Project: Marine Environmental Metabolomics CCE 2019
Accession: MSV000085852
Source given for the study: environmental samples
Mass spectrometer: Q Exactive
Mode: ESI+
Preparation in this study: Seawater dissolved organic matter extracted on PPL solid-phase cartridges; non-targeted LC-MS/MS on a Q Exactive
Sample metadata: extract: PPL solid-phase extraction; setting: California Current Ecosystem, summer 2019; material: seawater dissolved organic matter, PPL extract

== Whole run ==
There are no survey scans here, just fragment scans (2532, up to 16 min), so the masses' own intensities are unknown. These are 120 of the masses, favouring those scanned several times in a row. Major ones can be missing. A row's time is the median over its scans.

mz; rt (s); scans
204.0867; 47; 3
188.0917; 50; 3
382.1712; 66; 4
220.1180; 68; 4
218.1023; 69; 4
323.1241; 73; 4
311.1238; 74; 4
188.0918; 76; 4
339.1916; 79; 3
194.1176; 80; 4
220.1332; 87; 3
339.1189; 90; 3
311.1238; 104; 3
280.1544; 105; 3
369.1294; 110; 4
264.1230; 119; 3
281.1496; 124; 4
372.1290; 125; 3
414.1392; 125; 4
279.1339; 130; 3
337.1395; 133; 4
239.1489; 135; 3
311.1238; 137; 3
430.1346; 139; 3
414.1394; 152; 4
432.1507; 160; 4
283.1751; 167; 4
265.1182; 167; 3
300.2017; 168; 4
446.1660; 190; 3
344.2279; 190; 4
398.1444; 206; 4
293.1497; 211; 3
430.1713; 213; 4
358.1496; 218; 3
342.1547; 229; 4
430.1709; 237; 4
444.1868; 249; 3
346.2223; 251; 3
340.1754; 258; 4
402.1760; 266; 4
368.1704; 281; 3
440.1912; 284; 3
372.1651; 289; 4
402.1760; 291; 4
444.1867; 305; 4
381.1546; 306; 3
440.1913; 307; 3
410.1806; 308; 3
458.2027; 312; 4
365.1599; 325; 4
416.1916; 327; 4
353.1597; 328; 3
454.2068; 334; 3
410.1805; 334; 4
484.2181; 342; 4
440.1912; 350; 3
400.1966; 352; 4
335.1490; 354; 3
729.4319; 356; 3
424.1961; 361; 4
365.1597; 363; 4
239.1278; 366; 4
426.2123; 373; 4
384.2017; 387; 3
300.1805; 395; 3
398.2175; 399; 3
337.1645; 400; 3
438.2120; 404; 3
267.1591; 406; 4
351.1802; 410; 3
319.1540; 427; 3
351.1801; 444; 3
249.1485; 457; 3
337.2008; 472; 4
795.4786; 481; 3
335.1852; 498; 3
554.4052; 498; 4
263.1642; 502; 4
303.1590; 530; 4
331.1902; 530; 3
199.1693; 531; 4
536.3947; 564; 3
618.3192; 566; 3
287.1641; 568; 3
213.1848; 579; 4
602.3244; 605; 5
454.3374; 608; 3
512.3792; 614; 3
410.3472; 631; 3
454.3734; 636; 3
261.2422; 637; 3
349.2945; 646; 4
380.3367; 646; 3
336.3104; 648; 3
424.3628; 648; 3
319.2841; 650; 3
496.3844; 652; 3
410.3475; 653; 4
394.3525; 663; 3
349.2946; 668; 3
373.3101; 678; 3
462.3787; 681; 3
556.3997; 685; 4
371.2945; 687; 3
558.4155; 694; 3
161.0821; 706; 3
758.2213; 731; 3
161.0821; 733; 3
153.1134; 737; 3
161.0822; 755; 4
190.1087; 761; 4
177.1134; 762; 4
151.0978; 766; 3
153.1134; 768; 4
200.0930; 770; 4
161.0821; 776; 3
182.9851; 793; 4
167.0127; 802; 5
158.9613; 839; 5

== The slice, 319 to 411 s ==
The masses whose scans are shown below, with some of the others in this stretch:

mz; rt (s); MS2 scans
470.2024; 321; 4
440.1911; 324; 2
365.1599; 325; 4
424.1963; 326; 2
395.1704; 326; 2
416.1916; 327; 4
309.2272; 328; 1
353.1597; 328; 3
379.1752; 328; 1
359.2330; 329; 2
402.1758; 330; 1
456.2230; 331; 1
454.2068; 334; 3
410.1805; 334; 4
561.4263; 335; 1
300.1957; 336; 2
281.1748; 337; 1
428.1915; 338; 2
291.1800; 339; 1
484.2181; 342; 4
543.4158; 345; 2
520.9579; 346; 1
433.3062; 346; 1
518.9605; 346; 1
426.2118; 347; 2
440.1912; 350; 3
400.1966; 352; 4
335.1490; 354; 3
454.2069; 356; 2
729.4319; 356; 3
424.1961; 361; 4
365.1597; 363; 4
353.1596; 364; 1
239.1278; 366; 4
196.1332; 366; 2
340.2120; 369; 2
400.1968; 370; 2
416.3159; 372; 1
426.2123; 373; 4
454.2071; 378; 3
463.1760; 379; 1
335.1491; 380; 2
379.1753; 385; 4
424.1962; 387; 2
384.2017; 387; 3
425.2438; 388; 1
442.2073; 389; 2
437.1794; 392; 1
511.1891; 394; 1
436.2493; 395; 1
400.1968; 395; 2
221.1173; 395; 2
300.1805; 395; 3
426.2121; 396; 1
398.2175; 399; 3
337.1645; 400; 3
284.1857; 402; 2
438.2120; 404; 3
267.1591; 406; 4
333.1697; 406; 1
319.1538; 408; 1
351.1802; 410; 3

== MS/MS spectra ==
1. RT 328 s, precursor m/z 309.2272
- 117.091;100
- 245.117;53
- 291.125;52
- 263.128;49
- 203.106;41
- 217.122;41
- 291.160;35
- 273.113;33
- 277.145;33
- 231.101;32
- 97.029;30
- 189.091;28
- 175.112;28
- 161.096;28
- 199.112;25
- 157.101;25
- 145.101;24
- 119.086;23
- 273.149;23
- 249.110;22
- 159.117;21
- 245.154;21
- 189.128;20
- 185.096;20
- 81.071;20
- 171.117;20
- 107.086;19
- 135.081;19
C15H33O6+; most likely C15H32O6 as [M+H]+. No structure assigned. Some main peaks are unassigned, so the spectrum may be mixed.

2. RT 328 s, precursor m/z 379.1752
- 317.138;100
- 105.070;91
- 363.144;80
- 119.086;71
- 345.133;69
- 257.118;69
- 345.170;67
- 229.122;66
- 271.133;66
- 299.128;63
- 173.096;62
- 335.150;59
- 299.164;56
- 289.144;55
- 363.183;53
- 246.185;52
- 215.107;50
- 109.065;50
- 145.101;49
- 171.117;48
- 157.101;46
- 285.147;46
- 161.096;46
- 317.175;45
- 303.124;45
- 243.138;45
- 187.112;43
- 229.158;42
C20H27O7+; most likely C20H26O7 as [M+H]+. No structure assigned.
Annotated peaks: 363.144 C19H23O7+; 345.133 C19H21O6+; 335.150 C18H23O6+; 303.124 C17H19O5+; 289.144 C17H21O4+; 271.133 C17H19O3+; 257.118 C16H17O3+; 243.138 C16H19O2+; 229.122 C15H17O2+; 215.107 C14H15O2+; 187.112 C13H15O+; 173.096 C12H13O+; 171.117 C13H15+; 161.096 C11H13O+; 157.101 C12H13+; 119.086 C9H11+; 109.065 C7H9O+; 105.070 C8H9+

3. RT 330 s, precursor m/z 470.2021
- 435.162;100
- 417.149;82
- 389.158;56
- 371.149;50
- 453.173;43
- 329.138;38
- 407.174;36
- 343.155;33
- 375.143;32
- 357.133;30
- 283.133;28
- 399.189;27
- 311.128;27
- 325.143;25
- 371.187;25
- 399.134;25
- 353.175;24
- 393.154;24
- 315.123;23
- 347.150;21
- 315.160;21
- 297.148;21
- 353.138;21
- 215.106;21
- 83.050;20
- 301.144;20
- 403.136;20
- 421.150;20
C22H32NO10+; most likely C22H28O10 as [M+NH4]+. No structure assigned.

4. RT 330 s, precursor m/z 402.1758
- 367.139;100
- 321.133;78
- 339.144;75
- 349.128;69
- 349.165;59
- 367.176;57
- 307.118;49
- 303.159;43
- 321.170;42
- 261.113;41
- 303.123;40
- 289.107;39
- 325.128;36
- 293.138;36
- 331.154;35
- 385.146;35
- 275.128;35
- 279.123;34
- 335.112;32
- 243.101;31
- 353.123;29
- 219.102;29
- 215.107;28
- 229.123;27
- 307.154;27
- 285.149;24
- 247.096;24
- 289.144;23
C18H28NO9+; most likely C18H24O9 as [M+NH4]+. No structure assigned.

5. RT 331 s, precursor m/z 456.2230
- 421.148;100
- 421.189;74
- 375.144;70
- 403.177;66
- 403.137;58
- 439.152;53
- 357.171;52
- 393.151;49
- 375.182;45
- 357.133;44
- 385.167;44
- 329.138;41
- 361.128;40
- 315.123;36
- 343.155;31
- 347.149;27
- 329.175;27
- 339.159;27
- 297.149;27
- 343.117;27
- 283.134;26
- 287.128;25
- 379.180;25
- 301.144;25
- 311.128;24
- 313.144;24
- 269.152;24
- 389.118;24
C22H34NO9+; most likely C22H30O9 as [M+NH4]+. No structure assigned.

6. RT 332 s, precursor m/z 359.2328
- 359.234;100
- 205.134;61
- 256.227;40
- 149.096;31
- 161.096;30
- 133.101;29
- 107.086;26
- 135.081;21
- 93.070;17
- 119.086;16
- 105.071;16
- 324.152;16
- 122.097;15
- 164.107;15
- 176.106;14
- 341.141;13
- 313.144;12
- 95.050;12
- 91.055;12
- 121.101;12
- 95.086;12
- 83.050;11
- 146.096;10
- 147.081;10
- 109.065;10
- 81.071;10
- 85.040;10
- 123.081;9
C21H31N2O3+; most likely C21H30N2O3 as [M+H]+. No structure assigned. This scan alone may not settle the call.
Annotated peaks: 359.234 precursor; 205.134 C12H17N2O+; 164.107 C10H14NO+; 161.096 C11H13O+; 149.096 C10H13O+; 147.081 C10H11O+; 146.096 C10H12N+; 135.081 C9H11O+; 123.081 C8H11O+; 122.097 C8H12N+; 119.086 C9H11+; 109.065 C7H9O+; 107.086 C8H11+; 105.071 C8H9+; 95.086 C7H11+; 95.050 C6H7O+; 93.070 C7H9+; 91.055 C7H7+; 85.040 C3H5N2O+; 83.050 C5H7O+; 81.071 C6H9+

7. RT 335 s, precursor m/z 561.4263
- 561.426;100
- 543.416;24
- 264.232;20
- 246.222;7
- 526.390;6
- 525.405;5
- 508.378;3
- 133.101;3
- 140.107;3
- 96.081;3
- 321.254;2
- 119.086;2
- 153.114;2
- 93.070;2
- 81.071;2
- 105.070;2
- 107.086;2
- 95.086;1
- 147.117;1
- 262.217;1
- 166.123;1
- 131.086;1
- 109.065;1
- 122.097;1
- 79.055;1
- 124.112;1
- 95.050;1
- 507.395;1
Ion formula C33H57N2O5+; adduct and structure open.
Annotated peaks: 561.426 precursor; 526.390 C33H52NO4+; 507.395 C33H51N2O2+; 321.254 C19H33N2O2+; 264.232 C17H30NO+; 262.217 C17H28NO+; 246.222 C17H28N+; 166.123 C10H16NO+; 147.117 C11H15+; 140.107 C8H14NO+; 131.086 C10H11+; 124.112 C8H14N+; 122.097 C8H12N+; 119.086 C9H11+; 109.065 C7H9O+; 107.086 C8H11+; 105.070 C8H9+; 96.081 C6H10N+; 95.086 C7H11+; 95.050 C6H7O+; 93.070 C7H9+; 81.071 C6H9+; 79.055 C6H7+

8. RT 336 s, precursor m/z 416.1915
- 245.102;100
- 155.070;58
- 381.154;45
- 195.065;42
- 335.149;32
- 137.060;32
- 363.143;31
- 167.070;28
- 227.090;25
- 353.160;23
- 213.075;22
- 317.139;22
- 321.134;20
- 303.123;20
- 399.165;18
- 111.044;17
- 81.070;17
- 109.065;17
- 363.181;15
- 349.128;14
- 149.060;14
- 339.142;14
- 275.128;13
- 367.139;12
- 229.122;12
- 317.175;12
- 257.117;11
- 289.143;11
C19H30NO9+; most likely C19H26O9 as [M+NH4]+. No structure assigned.
Annotated peaks: 399.165 C19H27O9+; 367.139 C18H23O8+; 353.160 C18H25O7+; 335.149 C18H23O6+; 321.134 C17H21O6+; 317.139 C18H21O5+; 303.123 C17H19O5+; 289.143 C17H21O4+; 275.128 C16H19O4+; 257.117 C16H17O3+; 195.065 C10H11O4+; 167.070 C9H11O3+; 155.070 C8H11O3+; 149.060 C9H9O2+; 137.060 C8H9O2+; 111.044 C6H7O2+; 109.065 C7H9O+; 81.070 C6H9+

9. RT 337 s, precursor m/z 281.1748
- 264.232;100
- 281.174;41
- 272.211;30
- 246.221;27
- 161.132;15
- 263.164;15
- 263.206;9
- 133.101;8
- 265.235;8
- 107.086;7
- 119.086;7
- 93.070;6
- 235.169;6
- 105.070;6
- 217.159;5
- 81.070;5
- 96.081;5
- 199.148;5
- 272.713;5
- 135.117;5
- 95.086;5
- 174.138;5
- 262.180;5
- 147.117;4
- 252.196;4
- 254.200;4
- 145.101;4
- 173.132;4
C16H25O4+; most likely C16H24O4 as [M+H]+. No structure assigned. Some main peaks are unassigned, so the spectrum may be mixed.

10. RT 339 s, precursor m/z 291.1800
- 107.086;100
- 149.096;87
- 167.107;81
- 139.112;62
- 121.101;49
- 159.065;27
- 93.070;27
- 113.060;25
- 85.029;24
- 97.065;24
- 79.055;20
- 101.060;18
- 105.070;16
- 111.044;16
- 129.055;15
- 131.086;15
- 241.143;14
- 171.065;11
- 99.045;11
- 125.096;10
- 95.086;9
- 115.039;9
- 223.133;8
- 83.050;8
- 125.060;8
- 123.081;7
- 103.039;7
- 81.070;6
C14H27O6+; most likely C14H26O6 as [M+H]+. No structure assigned.
Annotated peaks: 241.143 C13H21O4+; 223.133 C13H19O3+; 159.065 C7H11O4+; 149.096 C10H13O+; 139.112 C9H15O+; 131.086 C10H11+; 129.055 C6H9O3+; 125.096 C8H13O+; 125.060 C7H9O2+; 123.081 C8H11O+; 115.039 C5H7O3+; 113.060 C6H9O2+; 111.044 C6H7O2+; 107.086 C8H11+; 105.070 C8H9+; 103.039 C4H7O3+; 101.060 C5H9O2+; 99.045 C5H7O2+; 97.065 C6H9O+; 95.086 C7H11+; 93.070 C7H9+; 85.029 C4H5O2+; 83.050 C5H7O+; 81.070 C6H9+; 79.055 C6H7+

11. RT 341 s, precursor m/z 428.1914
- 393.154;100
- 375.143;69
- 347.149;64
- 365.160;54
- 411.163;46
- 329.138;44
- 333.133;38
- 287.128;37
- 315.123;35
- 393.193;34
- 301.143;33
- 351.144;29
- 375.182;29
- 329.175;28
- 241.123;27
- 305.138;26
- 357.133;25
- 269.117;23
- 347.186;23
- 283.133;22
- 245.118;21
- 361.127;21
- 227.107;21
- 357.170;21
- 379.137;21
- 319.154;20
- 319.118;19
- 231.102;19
C20H30NO9+; most likely C20H26O9 as [M+NH4]+. No structure assigned.

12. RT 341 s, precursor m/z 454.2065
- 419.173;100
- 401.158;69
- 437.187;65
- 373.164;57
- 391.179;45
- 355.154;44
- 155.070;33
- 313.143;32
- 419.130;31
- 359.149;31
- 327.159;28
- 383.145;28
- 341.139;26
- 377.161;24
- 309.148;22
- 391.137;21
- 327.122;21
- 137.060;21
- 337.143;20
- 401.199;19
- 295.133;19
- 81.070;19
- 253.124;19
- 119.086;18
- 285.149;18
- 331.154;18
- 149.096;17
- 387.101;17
C22H32NO9+; most likely C22H28O9 as [M+NH4]+. No structure assigned.

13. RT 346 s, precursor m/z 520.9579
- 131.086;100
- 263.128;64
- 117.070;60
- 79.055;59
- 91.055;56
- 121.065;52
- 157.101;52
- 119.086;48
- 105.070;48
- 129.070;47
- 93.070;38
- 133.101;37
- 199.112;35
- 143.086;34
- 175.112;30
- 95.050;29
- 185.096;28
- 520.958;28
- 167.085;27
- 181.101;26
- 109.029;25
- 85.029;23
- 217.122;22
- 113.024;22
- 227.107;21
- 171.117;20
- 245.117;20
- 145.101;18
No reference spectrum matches. No confident formula. Fragments with one fitting formula: 157.101 C12H13+, 143.086 C11H11+, 131.086 C10H11+, 129.070 C10H9+, 121.065 C8H9O+, 119.086 C9H11+, 117.070 C9H9+, 113.024 C5H5O3+, 109.029 C6H5O2+, 105.070 C8H9+, 95.050 C6H7O+, 93.070 C7H9+, 91.055 C7H7+, 85.029 C4H5O2+, 79.055 C6H7+.

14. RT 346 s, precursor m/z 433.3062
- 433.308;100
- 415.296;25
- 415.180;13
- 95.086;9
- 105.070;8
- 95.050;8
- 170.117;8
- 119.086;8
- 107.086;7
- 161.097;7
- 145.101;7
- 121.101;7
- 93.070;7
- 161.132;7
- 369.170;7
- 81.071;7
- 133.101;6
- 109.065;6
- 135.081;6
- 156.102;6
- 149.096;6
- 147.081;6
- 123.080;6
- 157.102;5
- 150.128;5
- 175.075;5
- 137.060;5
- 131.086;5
Best ion formula, uncertain: C25H41N2O4+.
Annotated peaks: 433.308 precursor; 415.296 C25H39N2O3+; 170.117 C9H16NO2+; 161.132 C12H17+; 161.097 C11H13O+; 157.102 C12H13+; 156.102 C8H14NO2+; 150.128 C10H16N+; 149.096 C10H13O+; 147.081 C10H11O+; 137.060 C8H9O2+; 135.081 C9H11O+; 131.086 C10H11+; 123.080 C8H11O+; 119.086 C9H11+; 109.065 C7H9O+; 107.086 C8H11+; 105.070 C8H9+; 95.086 C7H11+; 95.050 C6H7O+; 93.070 C7H9+; 81.071 C6H9+

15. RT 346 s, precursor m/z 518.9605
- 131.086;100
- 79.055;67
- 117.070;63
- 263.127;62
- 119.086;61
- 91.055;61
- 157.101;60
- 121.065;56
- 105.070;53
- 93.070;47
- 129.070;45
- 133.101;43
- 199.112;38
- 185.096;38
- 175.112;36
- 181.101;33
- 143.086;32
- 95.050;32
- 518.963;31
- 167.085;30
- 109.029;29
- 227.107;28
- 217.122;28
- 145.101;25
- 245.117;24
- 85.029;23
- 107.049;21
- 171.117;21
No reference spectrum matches. No confident formula. Fragments with one fitting formula: 171.117 C13H15+, 143.086 C11H11+, 131.086 C10H11+, 129.070 C10H9+, 121.065 C8H9O+, 119.086 C9H11+, 117.070 C9H9+, 109.029 C6H5O2+, 107.049 C7H7O+, 105.070 C8H9+, 95.050 C6H7O+, 93.070 C7H9+, 91.055 C7H7+, 85.029 C4H5O2+, 79.055 C6H7+.

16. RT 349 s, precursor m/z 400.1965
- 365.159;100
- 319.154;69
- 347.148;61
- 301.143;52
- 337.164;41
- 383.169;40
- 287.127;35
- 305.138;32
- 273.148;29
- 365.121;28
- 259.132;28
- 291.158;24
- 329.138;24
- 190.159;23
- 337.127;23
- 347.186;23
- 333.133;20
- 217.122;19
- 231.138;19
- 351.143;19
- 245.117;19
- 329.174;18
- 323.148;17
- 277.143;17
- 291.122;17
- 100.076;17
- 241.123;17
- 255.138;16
Ion formula C19H30NO8+; adduct and structure open.

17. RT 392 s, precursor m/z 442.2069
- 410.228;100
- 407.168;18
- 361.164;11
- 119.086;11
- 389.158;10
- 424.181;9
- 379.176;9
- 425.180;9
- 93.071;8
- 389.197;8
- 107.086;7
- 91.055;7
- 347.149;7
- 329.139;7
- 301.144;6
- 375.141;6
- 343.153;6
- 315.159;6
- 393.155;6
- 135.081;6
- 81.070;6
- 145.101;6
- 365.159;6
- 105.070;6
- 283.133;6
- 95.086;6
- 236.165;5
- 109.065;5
Best ion formula, uncertain: C21H32NO9+. Some main peaks are unassigned, so the spectrum may be mixed.

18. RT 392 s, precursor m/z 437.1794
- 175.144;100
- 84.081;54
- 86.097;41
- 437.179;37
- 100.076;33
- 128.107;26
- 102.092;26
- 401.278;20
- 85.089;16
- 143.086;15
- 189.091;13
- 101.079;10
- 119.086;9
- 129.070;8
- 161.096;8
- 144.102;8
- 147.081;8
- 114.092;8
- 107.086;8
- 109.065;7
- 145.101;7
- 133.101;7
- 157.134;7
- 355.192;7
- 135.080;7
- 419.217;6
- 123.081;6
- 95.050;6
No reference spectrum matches. No confident formula. Fragments with one fitting formula: 157.134 C8H17N2O+, 147.081 C10H11O+, 144.102 C7H14NO2+, 143.086 C11H11+, 135.080 C9H11O+, 129.070 C10H9+, 128.107 C7H14NO+, 123.081 C8H11O+, 119.086 C9H11+, 114.092 C6H12NO+, 109.065 C7H9O+, 107.086 C8H11+, 102.092 C5H12NO+, 100.076 C5H10NO+, 95.050 C6H7O+, 86.097 C5H12N+, 84.081 C5H10N+.

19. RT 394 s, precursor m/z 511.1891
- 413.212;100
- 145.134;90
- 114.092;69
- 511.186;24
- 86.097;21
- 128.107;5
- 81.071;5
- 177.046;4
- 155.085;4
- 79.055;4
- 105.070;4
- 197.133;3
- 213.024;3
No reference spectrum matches. No confident formula. Fragments with one fitting formula: 145.134 C7H17N2O+, 114.092 C6H12NO+, 86.097 C5H12N+.

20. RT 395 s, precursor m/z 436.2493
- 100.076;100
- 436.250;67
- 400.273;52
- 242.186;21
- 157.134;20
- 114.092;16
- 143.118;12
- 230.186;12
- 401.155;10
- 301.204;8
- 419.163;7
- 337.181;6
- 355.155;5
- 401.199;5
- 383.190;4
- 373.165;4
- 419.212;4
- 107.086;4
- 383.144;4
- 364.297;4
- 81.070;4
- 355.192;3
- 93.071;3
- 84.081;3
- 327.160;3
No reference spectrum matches. No confident formula. Fragments with one fitting formula: 157.134 C8H17N2O+, 143.118 C7H15N2O+, 114.092 C6H12NO+, 100.076 C5H10NO+.

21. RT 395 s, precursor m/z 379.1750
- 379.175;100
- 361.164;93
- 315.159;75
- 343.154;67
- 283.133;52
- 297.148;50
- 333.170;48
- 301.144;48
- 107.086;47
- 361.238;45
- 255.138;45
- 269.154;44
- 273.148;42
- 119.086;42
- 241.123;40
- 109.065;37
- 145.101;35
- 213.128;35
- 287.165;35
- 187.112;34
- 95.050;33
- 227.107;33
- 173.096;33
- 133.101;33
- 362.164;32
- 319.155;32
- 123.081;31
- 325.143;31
C20H27O7+; most likely C20H26O7 as [M+H]+. No structure assigned.
Annotated peaks: 379.175 precursor; 333.170 C19H25O5+; 325.143 C20H21O4+; 319.155 C18H23O5+; 315.159 C19H23O4+; 301.144 C18H21O4+; 287.165 C18H23O3+; 283.133 C18H19O3+; 269.154 C18H21O2+; 255.138 C17H19O2+; 241.123 C16H17O2+; 227.107 C15H15O2+; 213.128 C15H17O+; 187.112 C13H15O+; 173.096 C12H13O+; 123.081 C8H11O+; 119.086 C9H11+; 109.065 C7H9O+; 107.086 C8H11+; 95.050 C6H7O+

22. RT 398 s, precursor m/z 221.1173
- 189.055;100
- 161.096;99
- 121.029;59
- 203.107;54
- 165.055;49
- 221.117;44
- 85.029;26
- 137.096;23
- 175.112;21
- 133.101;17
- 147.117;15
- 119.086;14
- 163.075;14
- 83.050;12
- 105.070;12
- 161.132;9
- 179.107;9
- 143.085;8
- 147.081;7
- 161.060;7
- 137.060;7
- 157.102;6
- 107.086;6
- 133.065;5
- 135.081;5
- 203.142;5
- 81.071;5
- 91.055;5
C13H17O3+; most likely C13H16O3 as [M+H]+. No structure assigned.
Annotated peaks: 221.117 precursor; 203.107 C13H15O2+; 179.107 C11H15O2+; 175.112 C12H15O+; 165.055 C9H9O3+; 163.075 C10H11O2+; 161.096 C11H13O+; 161.060 C10H9O2+; 157.102 C12H13+; 147.117 C11H15+; 147.081 C10H11O+; 143.085 C11H11+; 137.096 C9H13O+; 137.060 C8H9O2+; 135.081 C9H11O+; 133.065 C9H9O+; 121.029 C7H5O2+; 119.086 C9H11+; 107.086 C8H11+; 105.070 C8H9+; 91.055 C7H7+; 85.029 C4H5O2+; 83.050 C5H7O+; 81.071 C6H9+

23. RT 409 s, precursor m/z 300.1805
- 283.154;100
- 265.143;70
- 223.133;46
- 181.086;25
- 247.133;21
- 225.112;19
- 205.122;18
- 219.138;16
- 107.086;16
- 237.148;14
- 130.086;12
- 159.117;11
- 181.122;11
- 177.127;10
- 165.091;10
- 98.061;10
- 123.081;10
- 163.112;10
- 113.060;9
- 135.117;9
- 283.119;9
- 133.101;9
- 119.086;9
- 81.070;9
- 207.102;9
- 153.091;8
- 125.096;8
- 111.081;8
C15H26NO5+; most likely C15H22O5 as [M+NH4]+. No structure assigned.

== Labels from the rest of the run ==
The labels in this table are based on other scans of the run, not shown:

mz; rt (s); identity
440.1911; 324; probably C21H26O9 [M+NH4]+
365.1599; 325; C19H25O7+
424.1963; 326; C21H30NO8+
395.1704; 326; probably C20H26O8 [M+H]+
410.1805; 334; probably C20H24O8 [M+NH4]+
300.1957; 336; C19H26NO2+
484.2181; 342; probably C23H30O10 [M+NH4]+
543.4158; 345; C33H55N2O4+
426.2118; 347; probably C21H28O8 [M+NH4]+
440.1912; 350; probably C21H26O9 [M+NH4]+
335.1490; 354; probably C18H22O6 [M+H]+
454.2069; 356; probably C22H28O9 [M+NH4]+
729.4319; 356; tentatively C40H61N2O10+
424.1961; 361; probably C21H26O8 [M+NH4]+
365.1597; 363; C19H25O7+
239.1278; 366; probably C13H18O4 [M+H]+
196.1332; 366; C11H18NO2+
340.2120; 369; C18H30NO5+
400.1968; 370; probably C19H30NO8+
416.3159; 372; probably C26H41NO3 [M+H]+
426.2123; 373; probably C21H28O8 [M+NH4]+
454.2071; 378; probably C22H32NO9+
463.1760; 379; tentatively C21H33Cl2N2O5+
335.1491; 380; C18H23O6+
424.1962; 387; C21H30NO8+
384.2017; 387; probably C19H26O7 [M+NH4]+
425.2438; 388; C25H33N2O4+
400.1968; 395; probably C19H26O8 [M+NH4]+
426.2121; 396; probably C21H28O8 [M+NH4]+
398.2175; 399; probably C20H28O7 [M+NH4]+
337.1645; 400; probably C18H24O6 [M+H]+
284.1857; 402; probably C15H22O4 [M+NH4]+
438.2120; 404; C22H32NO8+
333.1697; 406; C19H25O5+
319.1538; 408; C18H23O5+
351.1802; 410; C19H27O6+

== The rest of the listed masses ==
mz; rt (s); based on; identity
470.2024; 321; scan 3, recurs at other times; probably C22H28O10 [M+NH4]+ (perhaps background, or a peak's tail)
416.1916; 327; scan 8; probably C19H26O9 [M+NH4]+
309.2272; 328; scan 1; probably C15H32O6 [M+H]+ (the spectrum may be mixed)
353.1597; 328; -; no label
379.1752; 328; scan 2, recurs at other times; probably C20H26O7 [M+H]+ (perhaps background, or a peak's tail)
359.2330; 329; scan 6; probably C21H30N2O3 [M+H]+
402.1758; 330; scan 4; probably C18H24O9 [M+NH4]+
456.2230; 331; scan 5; probably C22H30O9 [M+NH4]+
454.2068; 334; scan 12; probably C22H28O9 [M+NH4]+
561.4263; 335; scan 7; C33H57N2O5+
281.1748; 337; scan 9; probably C16H24O4 [M+H]+ (the spectrum may be mixed)
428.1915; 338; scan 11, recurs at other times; probably C20H26O9 [M+NH4]+ (perhaps background, or a peak's tail)
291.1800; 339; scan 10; probably C14H26O6 [M+H]+
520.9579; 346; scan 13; no label
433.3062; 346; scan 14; tentatively C25H41N2O4+
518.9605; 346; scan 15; no label
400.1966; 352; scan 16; probably C19H30NO8+
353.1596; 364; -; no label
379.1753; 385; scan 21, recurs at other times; probably C20H26O7 [M+H]+ (perhaps background, or a peak's tail)
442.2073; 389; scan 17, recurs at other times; tentatively C21H32NO9+ (the spectrum may be mixed) (perhaps background, or a peak's tail)
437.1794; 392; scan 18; no label
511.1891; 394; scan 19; no label
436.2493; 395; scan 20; no label
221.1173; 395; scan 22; probably C13H16O3 [M+H]+
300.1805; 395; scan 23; probably C15H22O5 [M+NH4]+
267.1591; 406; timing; probably [M+H]+ of the molecule that gives 284.1857 (C15H22O4)

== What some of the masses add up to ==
- At 402 s, 2 masses probably come from one molecule, C15H22O4: 284.1857 [M+NH4]+ and 267.1591 [M+H]+.